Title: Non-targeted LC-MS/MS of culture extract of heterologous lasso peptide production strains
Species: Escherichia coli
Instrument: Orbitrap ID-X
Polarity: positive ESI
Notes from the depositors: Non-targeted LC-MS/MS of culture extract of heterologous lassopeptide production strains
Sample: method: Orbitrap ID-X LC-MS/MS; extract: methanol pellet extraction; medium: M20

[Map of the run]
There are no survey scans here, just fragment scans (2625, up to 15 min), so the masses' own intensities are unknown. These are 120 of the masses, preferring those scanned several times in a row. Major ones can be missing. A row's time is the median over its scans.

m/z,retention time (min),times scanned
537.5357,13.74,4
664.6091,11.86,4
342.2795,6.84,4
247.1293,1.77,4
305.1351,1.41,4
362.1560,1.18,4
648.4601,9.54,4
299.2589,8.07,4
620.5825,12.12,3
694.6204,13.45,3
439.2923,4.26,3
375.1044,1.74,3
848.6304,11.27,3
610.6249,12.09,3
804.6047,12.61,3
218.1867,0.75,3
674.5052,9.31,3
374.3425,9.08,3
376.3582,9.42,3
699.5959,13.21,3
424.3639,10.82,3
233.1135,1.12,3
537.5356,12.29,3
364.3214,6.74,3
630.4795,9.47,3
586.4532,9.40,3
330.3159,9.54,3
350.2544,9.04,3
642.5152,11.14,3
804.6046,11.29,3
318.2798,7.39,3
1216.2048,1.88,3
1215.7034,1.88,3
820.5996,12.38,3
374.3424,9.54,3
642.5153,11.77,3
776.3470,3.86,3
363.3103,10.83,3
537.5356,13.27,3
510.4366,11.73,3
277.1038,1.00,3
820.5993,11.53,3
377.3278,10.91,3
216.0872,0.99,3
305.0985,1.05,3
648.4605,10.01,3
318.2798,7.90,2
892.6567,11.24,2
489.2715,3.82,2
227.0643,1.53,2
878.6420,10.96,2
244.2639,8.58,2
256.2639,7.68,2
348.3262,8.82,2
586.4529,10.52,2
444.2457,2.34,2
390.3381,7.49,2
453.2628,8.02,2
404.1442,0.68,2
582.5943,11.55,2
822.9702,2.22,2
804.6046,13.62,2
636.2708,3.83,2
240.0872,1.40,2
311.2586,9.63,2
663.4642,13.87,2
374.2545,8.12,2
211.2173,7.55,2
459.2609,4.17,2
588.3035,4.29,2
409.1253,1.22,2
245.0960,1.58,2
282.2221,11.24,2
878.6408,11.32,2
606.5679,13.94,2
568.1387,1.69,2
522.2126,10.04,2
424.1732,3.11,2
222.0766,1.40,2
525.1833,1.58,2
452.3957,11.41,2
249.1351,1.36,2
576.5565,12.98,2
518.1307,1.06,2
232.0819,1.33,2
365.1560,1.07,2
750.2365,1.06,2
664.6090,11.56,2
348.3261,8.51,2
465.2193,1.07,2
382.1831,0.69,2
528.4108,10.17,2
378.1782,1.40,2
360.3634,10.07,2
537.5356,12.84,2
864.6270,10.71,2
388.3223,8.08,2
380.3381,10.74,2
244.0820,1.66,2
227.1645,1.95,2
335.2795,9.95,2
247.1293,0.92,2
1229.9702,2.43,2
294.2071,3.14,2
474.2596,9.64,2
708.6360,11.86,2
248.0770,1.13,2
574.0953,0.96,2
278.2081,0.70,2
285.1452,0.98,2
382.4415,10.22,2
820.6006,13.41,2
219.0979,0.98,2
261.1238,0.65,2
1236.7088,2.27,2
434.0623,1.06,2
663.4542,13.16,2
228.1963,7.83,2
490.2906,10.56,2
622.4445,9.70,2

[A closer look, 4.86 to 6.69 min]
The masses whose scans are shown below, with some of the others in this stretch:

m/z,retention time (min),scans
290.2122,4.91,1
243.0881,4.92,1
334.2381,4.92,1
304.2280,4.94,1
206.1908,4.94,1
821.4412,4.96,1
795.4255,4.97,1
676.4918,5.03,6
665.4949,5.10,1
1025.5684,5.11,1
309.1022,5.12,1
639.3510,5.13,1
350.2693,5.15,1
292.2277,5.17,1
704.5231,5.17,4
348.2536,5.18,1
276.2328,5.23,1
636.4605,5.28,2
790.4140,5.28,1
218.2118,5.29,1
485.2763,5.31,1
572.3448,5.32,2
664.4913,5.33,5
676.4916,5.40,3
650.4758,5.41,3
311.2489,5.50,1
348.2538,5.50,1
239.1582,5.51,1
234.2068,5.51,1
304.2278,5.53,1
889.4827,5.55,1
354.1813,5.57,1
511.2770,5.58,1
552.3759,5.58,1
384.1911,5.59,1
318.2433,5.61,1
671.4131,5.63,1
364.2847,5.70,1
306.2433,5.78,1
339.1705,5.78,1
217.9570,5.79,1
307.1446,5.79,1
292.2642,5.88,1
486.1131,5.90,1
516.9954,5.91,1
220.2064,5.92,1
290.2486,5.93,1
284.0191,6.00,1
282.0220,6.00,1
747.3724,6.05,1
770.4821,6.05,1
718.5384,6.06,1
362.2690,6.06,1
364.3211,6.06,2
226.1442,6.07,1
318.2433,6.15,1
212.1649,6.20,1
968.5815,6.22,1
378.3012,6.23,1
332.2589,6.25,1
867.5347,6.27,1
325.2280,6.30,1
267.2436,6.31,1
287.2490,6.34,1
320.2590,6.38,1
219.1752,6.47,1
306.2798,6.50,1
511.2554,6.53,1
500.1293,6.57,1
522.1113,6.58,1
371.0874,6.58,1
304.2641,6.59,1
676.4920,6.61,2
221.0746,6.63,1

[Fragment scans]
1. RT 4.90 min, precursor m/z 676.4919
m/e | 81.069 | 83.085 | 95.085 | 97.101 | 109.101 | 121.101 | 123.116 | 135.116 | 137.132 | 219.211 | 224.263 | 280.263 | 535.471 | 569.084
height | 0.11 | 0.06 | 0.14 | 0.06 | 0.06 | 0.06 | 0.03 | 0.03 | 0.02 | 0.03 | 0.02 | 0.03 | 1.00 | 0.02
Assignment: phosphatidylethanolamine; PE 31:1; C36H70NO8P; [M+H]+.
Peak assignments: 535.471 C34H63O4+; 121.101 C9H13+; 109.101 C8H13+; 97.101 C7H13+; 95.085 C7H11+; 83.085 C6H11+; 81.069 C6H9+

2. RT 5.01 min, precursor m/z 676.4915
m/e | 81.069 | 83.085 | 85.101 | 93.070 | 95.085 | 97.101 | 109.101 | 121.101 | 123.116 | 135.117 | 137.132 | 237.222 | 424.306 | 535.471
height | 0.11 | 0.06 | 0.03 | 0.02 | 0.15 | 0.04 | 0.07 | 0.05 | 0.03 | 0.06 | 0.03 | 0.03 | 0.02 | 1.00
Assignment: phosphatidylethanolamine; PE 31:1; C36H70NO8P; [M+H]+.
Peak assignments: 535.471 C34H63O4+; 135.117 C10H15+; 121.101 C9H13+; 109.101 C8H13+; 95.085 C7H11+; 83.085 C6H11+; 81.069 C6H9+

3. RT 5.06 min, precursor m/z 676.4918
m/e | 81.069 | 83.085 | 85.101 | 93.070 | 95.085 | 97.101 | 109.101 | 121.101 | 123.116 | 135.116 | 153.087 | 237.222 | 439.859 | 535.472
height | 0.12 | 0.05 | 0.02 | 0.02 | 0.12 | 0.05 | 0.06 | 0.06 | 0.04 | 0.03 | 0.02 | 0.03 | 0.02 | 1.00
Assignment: Level 3: PE 31:1 | C36H70NO8P | [M+H]+.
Peak assignments: 535.472 C34H63O4+; 123.116 C9H15+; 121.101 C9H13+; 109.101 C8H13+; 97.101 C7H13+; 95.085 C7H11+; 83.085 C6H11+; 81.069 C6H9+

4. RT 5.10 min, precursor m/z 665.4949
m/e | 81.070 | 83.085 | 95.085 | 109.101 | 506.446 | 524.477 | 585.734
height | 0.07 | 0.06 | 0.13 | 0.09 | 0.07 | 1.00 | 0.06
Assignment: Best ion formula, uncertain: C35H71NO8P+. The selected precursor is its M+1 isotope peak.

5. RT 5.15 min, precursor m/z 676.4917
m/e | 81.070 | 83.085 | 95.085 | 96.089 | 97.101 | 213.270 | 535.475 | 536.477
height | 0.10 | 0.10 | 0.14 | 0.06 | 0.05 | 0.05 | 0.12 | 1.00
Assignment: Ion formula C36H71NO8P+; adduct and structure open. Estimated probability 0.99.
Peak assignments: 97.101 C7H13+; 95.085 C7H11+; 83.085 C6H11+; 81.070 C6H9+

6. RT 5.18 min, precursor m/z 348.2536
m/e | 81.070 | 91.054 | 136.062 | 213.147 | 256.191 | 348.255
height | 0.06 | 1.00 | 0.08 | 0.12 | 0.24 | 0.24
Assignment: Ion C21H34NO3+, likely [M]+ of C21H34NO3; structure open. Estimated probability 0.92.
Peak assignments: 348.255 C21H34NO3+ precursor; 256.191 C14H26NO3+ loss of C7H8; 213.147 C12H21O3+; 91.054 C7H7+; 81.070 C6H9+

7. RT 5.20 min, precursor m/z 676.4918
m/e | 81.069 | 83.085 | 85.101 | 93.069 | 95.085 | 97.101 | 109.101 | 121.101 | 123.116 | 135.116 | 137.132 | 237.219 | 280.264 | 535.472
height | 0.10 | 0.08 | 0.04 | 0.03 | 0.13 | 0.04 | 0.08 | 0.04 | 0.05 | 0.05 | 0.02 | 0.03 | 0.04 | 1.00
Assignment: Level 3: PE 31:1 | C36H70NO8P | [M+H]+. Sum composition; the individual chains are not resolved.
Peak assignments: 535.472 C34H63O4+; 280.264 C18H34NO+; 135.116 C10H15+; 123.116 C9H15+; 109.101 C8H13+; 97.101 C7H13+; 95.085 C7H11+; 83.085 C6H11+; 81.069 C6H9+

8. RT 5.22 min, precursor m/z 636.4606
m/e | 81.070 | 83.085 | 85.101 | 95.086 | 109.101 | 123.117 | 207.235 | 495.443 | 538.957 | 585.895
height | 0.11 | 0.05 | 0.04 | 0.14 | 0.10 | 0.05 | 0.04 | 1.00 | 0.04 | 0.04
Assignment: phosphatidylethanolamine; PE 28:0; C33H66NO8P; [M+H]+.
Peak assignments: 123.117 C9H15+; 109.101 C8H13+; 95.086 C7H11+; 85.101 C6H13+; 83.085 C6H11+; 81.070 C6H9+

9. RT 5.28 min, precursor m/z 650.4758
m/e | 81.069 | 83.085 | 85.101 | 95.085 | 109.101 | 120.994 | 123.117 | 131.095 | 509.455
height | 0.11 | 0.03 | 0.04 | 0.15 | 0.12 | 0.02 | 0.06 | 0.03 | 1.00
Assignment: [M+H]+ of PE 29:0, C34H68NO8P (rule-based lipid annotation).
Peak assignments: 509.455 C32H61O4+; 123.117 C9H15+; 109.101 C8H13+; 95.085 C7H11+; 85.101 C6H13+; 81.069 C6H9+

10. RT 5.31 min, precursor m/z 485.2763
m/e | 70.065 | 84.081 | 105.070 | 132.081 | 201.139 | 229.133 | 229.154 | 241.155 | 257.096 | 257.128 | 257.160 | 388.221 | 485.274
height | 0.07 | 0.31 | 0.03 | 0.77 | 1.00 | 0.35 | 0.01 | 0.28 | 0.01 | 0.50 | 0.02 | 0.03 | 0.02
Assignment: Ion formula C26H37N4O5+; adduct and structure open. Estimated probability 0.98. Class: Carboxylic acids and derivatives.
Peak assignments: 485.274 C26H37N4O5+ precursor; 257.128 C15H17N2O2+; 241.155 C12H21N2O3+; 229.133 C14H17N2O+; 201.139 C13H17N2+; 132.081 C9H10N+; 84.081 C5H10N+; 70.065 C4H8N+

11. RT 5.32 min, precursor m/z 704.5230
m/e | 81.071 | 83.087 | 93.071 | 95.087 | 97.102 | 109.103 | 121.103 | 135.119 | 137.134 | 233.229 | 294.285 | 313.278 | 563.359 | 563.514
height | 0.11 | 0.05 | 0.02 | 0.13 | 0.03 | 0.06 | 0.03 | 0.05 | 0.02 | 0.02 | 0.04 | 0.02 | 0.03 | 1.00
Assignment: Ion formula C38H75NO8P+; adduct and structure open. Estimated probability 0.91.
Peak assignments: 563.514 C33H72O4P+

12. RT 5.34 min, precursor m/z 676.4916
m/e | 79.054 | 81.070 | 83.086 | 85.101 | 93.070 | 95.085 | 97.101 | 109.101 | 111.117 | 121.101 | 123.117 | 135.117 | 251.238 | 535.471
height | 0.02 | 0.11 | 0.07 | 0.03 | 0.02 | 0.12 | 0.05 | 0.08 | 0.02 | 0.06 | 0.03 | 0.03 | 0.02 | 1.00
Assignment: PE 31:1, C36H70NO8P, [M+H]+; phosphatidylethanolamine by its class-specific fragments.
Peak assignments: 535.471 C34H63O4+; 121.101 C9H13+; 109.101 C8H13+; 97.101 C7H13+; 95.085 C7H11+; 83.086 C6H11+; 81.070 C6H9+

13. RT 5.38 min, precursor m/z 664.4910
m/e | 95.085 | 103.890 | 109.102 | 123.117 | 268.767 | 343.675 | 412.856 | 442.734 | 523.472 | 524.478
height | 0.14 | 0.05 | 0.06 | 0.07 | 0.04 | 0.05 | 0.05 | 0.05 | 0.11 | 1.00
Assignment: Ion formula C35H71NO8P+; adduct and structure open. Estimated probability 0.97. Class: Glycerophospholipids.
Peak assignments: 523.472 C33H63O4+; 123.117 C9H15+; 109.102 C8H13+; 95.085 C7H11+

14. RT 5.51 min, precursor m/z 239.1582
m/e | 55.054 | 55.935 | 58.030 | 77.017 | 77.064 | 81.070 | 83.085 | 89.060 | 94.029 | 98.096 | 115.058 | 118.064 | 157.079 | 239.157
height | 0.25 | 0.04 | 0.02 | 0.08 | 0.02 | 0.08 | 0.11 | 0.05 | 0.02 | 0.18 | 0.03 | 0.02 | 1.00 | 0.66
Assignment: Ion C13H23N2S+, likely [M+H]+ of C13H22N2S; structure open. Estimated probability 0.90.
Peak assignments: 239.157 C13H23N2S+ precursor; 157.079 C7H13N2S+ loss of C6H10; 98.096 C6H12N+; 83.085 C6H11+; 81.070 C6H9+; 55.054 C4H7+

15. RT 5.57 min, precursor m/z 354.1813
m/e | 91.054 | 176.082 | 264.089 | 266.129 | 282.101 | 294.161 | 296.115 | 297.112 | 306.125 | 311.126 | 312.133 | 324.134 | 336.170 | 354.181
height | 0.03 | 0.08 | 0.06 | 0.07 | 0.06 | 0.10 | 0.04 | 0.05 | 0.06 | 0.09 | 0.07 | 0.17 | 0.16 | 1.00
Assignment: Ion C20H24N3O3+, likely [M+H]+ of C20H23N3O3; structure open. Estimated probability 0.81.
Peak assignments: 354.181 C20H24N3O3+ precursor; 336.170 C20H22N3O2+ loss of H2O; 324.134 C18H18N3O3+ loss of C2H6; 312.133 C17H18N3O3+ loss of C3H6; 311.126 C17H17N3O3+•; 296.115 C17H16N2O3+•; 294.161 C18H20N3O+ loss of C2H4O2; 266.129 C16H16N3O+ loss of C4H8O2; 264.089 C16H12N2O2+•; 176.082 C9H10N3O+; 91.054 C7H7+

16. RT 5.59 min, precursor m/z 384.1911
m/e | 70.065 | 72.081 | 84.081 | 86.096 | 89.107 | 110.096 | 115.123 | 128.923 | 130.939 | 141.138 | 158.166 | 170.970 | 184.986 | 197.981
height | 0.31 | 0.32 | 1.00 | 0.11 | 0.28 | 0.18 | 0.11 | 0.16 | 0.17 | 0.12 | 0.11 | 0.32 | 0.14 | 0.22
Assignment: Fragments with one fitting formula: 141.138 C8H17N2+, 115.123 C6H15N2+, 110.096 C7H12N+, 89.107 C4H13N2+, 86.096 C5H12N+, 84.081 C5H10N+, 72.081 C4H10N+, 70.065 C4H8N+. Often a marker: 84.081 (lysine or pipecolate immonium), 70.065 (proline immonium); isomers are possible. No formula scored well. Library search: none.

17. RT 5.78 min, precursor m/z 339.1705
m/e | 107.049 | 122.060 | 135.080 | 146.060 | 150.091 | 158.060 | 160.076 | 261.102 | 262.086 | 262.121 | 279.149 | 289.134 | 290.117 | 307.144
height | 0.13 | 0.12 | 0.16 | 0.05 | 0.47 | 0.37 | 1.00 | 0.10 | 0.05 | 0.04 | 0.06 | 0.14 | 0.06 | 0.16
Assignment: Ion C20H23N2O3+, likely [M+H]+ of C20H22N2O3; structure open. Estimated probability 0.93.
Peak assignments: 307.144 C19H19N2O2+ loss of CH4O; 290.117 C19H16NO2+; 289.134 C19H17N2O+; 279.149 C18H19N2O+ loss of C2H4O2; 262.086 C17H12NO2+; 261.102 C17H13N2O+; 160.076 C10H10NO+; 158.060 C10H8NO+; 150.091 C9H12NO+; 146.060 C9H8NO+; 135.080 C9H11O+; 122.060 C7H8NO+; 107.049 C7H7O+

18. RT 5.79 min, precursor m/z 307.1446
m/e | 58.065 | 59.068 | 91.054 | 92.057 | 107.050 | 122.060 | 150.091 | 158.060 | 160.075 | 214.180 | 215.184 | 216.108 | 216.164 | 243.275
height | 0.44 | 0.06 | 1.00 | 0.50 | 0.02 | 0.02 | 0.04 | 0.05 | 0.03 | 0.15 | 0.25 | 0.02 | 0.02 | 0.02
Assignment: The ion is best explained as C19H19N2O2+.
Peak assignments: 158.060 C10H8NO+; 150.091 C9H12NO+; 91.054 C7H7+; 58.065 C3H8N+

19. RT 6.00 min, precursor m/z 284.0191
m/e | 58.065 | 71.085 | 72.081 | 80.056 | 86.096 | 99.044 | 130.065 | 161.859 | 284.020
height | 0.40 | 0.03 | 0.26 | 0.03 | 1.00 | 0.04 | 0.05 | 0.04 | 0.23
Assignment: Fragments with one fitting formula: 72.081 C4H10N+, 58.065 C3H8N+. No formula scored well. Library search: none.

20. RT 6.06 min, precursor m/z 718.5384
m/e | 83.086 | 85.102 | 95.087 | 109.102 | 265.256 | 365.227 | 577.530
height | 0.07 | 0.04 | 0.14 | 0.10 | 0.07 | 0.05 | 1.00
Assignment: Probably PA 36:2, C39H73O8P, as [M+NH4]+. This scan alone may not settle the call. Estimated probability 0.70.
Peak assignments: 577.530 C34H74O4P+; 109.102 C8H13+; 83.086 C6H11+

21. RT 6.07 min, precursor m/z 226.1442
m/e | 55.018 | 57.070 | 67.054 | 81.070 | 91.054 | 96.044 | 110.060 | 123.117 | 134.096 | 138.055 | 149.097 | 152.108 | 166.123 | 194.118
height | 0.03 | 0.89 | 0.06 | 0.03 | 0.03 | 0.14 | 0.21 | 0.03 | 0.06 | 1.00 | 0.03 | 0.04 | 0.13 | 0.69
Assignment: Ion C12H20NO3+, likely [M+H]+ of C12H19NO3; structure open. Estimated probability 0.96.
Peak assignments: 194.118 C11H16NO2+ loss of CH4O; 166.123 C10H16NO+ loss of C2H4O2; 138.055 C7H8NO2+ loss of C5H12O; 134.096 C9H12N+ loss of C3H8O3; 110.060 C6H8NO+; 96.044 C5H6NO+; 67.054 C5H7+; 57.070 C4H9+

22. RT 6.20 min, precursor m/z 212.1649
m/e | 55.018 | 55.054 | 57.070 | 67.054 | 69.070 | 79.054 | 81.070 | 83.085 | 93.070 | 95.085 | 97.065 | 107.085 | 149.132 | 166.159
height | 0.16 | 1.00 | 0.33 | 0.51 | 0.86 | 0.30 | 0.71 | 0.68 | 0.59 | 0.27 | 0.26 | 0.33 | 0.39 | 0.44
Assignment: Level 3: related to the [M+H]+ ion of Azacyclotridecan-2-one, O=C1CCCCCCCCCCCN1, with +O -H2 (+13.9793 Da). Likely C12H21NO2, observed as [M+H]+. Reads as CH2 oxidized to a carbonyl. The scaffold is a hypothesis.
Peak assignments: 107.085 C8H11+; 97.065 C6H9O+; 95.085 C7H11+; 93.070 C7H9+; 83.085 C6H11+; 81.070 C6H9+; 79.054 C6H7+; 69.070 C5H9+; 67.054 C5H7+; 57.070 C4H9+; 55.054 C4H7+; 55.018 C3H3O+

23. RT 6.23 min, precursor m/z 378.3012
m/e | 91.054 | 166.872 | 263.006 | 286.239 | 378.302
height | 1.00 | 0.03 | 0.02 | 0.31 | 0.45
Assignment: Ion formula C23H40NO3+; adduct and structure open. Estimated probability 0.99.
Peak assignments: 378.302 C23H40NO3+ precursor; 91.054 C7H7+

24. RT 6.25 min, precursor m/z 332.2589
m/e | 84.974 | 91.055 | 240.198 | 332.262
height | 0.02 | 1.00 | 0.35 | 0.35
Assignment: Ion formula C21H34NO2+; adduct and structure open. Estimated probability 0.98.
Peak assignments: 332.262 C21H34NO2+ precursor; 91.055 C7H7+

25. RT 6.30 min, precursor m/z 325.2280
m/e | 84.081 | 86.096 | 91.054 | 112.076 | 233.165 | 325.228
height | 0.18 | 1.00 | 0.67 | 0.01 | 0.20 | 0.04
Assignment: Level 2: Denatonium | C21H29N2O | [M]+ | CC[N+](CC)(CC(=O)Nc1c(C)cccc1C)Cc1ccccc1.
Peak assignments: 325.228 C21H29N2O+ precursor; 233.165 C14H21N2O+ loss of C7H8; 112.076 C6H10NO+; 91.054 C7H7+ benzyl/tropylium; 86.096 C5H12N+; 84.081 C5H10N+

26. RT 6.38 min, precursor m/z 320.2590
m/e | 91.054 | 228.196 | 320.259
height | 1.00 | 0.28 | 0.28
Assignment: Ion C20H34NO2+, likely [M]+ of C20H34NO2; structure open. Estimated probability 0.94. Class: Benzene and substituted derivatives.
Chance of each structure for C20H34NO2 [M]+: C[N+](C)(CCCCCCCCCCC(=O)O)Cc1ccccc1 (in silico) 17%; not listed 83%
Peak assignments: 320.259 C20H34NO2+ precursor; 228.196 C13H26NO2+ loss of C7H8; 91.054 C7H7+

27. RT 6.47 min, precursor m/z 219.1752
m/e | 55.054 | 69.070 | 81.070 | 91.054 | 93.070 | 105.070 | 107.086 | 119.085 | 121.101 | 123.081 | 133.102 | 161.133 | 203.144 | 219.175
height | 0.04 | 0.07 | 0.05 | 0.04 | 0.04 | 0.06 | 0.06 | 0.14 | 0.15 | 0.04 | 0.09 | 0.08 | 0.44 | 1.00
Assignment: Ion formula C15H23O+; adduct and structure open. Estimated probability 1.00. Class: Benzene and substituted derivatives.
Peak assignments: 219.175 C15H23O+ precursor; 203.144 C14H19O+ loss of CH4; 161.133 C12H17+ loss of C3H6O; 133.102 C10H13+ loss of C5H10O; 123.081 C8H11O+ loss of C7H12; 121.101 C9H13+ loss of C6H10O; 119.085 C9H11+; 107.086 C8H11+; 105.070 C8H9+; 93.070 C7H9+; 91.054 C7H7+; 81.070 C6H9+; 69.070 C5H9+; 55.054 C4H7+

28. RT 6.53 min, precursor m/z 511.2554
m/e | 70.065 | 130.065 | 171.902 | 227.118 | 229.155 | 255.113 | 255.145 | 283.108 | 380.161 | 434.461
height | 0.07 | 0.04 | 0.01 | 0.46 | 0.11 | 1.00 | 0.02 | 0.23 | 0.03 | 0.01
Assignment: Ion C27H35N4O6+, likely [M+H]+ of C27H34N4O6; structure open. Estimated probability 0.95.
Peak assignments: 283.108 C16H15N2O3+; 255.113 C15H15N2O2+; 229.155 C11H21N2O3+; 227.118 C14H15N2O+; 70.065 C4H8N+

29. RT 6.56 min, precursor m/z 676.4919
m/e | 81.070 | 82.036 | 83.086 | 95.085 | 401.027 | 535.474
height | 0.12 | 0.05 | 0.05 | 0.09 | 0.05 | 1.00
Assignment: Fragments are those of a phosphatidylethanolamine. Mass fits PE 31:1, C36H70NO8P, as [M+H]+.
Peak assignments: 95.085 C7H11+; 83.086 C6H11+; 81.070 C6H9+

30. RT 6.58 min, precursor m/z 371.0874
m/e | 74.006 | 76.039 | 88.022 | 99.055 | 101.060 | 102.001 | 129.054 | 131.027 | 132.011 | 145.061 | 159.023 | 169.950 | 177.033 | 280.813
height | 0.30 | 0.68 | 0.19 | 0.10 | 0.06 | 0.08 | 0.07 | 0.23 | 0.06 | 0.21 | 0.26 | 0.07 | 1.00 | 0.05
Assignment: Ranked ion formulas (unconfirmed): C16H17F2N2O4S+, score 0.76. Top candidate: [M+H]+ of C16H16F2N2O4S. If C16H17F2N2O4S+: assigned product ions: 145.061 C5H9N2O3+, 132.011 C4H6NO2S+, 131.027 C4H7N2OS+, 129.054 C6H9O3+, 102.001 C3H4NOS+, 101.060 C5H9O2+, 99.055 C4H7N2O+, 88.022 C3H6NS+, 76.039 C2H6NO2+, 74.006 C2H4NS+. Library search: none.

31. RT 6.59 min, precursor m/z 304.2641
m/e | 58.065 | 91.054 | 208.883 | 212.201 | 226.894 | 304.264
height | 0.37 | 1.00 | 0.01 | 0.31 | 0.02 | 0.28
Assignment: Ion C20H34NO+, likely [M]+ of C20H34NO; structure open. Estimated probability 0.95. Class: Benzene and substituted derivatives.
Chance of each structure for C20H34NO [M]+: CC(=O)CCCCCCCCC[N+](C)(C)Cc1ccccc1 (in silico) 22%; not listed 78%
Peak assignments: 304.264 C20H34NO+ precursor; 212.201 C13H26NO+ loss of C7H8; 91.054 C7H7+; 58.065 C3H8N+

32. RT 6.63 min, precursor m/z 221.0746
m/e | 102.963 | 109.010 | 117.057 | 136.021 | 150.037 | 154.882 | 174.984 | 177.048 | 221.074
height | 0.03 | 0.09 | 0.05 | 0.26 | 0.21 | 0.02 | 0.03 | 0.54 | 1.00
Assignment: [M+H]+ of C11H12N2OS: 2-(4-Morpholinyl)benzothiazole, c1ccc2sc(N3CCOCC3)nc2c1. Estimated probability 0.92. Class: Benzothiazoles.
Chance of each structure for C11H12N2OS [M+H]+: 2-(4-Morpholinyl)benzothiazole, c1ccc2sc(N3CCOCC3)nc2c1 92%; not listed 8%
Peak assignments: 221.074 C11H13N2OS+ precursor; 177.048 C9H9N2S+ loss of C2H4O; 150.037 C8H8NS+ loss of C3H5NO; 136.021 C7H6NS+ from *c1nc2ccccc2s1; 117.057 C8H7N+•; 109.010 C6H5S+

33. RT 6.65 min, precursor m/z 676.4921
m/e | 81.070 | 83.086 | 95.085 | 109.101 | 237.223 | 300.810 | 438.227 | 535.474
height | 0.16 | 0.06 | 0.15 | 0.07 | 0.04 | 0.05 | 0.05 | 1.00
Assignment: phosphatidylethanolamine; PE 31:1; C36H70NO8P; [M+H]+.
Peak assignments: 535.474 C34H63O4+; 438.227 C19H37NO8P+; 109.101 C8H13+; 95.085 C7H11+; 83.086 C6H11+; 81.070 C6H9+

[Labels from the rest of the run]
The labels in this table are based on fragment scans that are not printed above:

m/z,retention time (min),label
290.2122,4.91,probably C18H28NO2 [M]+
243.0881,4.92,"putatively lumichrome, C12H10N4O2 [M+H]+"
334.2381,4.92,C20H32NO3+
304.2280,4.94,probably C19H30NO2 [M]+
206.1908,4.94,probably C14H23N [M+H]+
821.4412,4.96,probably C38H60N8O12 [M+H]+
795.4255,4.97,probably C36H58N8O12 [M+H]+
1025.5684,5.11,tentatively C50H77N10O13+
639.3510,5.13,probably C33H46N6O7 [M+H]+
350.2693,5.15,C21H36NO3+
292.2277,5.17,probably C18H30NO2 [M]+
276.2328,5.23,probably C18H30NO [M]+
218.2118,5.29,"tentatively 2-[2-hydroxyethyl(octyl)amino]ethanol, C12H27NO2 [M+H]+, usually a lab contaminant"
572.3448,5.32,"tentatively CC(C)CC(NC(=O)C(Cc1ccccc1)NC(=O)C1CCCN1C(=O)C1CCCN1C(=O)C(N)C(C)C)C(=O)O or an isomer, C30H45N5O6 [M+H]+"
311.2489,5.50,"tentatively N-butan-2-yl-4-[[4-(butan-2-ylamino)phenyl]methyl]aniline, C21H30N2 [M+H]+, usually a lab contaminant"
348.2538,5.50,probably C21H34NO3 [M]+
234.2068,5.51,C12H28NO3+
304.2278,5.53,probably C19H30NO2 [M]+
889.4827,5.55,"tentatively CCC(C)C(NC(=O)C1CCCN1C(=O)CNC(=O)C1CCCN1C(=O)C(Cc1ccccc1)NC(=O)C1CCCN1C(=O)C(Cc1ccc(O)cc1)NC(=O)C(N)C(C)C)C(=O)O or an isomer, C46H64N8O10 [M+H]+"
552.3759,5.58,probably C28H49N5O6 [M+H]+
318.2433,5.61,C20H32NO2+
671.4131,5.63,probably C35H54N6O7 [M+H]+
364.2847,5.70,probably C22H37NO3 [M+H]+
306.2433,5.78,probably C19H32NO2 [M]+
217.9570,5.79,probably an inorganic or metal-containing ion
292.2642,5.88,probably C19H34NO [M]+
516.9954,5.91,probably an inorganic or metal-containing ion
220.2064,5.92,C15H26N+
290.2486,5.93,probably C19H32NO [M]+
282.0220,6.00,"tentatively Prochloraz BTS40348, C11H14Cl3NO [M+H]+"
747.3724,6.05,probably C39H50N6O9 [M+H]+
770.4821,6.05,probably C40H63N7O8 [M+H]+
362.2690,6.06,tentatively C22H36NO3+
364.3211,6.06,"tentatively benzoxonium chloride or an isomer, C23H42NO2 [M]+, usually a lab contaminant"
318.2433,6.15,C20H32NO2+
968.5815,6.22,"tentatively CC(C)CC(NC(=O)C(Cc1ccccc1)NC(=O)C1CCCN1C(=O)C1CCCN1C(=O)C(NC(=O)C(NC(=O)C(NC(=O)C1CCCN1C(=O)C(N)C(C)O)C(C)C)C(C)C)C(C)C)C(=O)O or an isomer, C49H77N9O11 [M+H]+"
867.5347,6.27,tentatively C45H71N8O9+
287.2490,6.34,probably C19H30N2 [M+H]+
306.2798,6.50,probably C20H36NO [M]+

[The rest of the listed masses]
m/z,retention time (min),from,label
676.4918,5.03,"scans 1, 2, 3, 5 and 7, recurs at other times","PE 31:1, C36H70NO8P [M+H]+ (perhaps background, or a peak's tail)"
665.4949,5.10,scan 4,perhaps an isotope peak of C35H71NO8P+
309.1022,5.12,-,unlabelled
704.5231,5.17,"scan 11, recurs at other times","C38H75NO8P+ (perhaps background, or a peak's tail)"
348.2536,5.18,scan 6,probably C21H34NO3 [M]+
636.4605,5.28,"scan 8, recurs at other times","PE 28:0, C33H66NO8P [M+H]+ (perhaps background, or a peak's tail)"
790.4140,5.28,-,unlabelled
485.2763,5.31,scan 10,C26H37N4O5+
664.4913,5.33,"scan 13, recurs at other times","C35H71NO8P+ (perhaps background, or a peak's tail)"
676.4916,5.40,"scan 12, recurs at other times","PE 31:1, C36H70NO8P [M+H]+ (perhaps background, or a peak's tail)"
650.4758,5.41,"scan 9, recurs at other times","PE 29:0, C34H68NO8P [M+H]+ (perhaps background, or a peak's tail)"
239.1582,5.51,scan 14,probably C13H22N2S [M+H]+
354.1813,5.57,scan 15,probably C20H23N3O3 [M+H]+
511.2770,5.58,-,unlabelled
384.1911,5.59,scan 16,unlabelled
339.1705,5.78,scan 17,probably C20H22N2O3 [M+H]+
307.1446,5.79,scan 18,C19H19N2O2+
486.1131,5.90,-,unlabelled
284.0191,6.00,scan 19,unlabelled
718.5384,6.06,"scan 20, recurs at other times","likely PA 36:2, C39H73O8P [M+NH4]+ (perhaps background, or a peak's tail)"
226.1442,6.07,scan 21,probably C12H19NO3 [M+H]+
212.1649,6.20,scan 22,probably C12H21NO2 [M+H]+
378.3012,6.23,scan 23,C23H40NO3+
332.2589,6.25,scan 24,C21H34NO2+
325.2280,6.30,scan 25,"putatively Denatonium, C21H29N2O [M]+, usually a lab contaminant"
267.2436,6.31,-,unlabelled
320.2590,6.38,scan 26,probably C20H34NO2 [M]+
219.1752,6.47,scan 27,C15H23O+
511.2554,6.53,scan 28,probably C27H34N4O6 [M+H]+
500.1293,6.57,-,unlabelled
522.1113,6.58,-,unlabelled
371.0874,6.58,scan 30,unlabelled
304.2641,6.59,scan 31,probably C20H34NO [M]+
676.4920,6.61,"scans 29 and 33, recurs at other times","PE 31:1, C36H70NO8P [M+H]+ (perhaps background, or a peak's tail)"
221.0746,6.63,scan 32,"2-(4-Morpholinyl)benzothiazole, C11H12N2OS [M+H]+, usually a lab contaminant"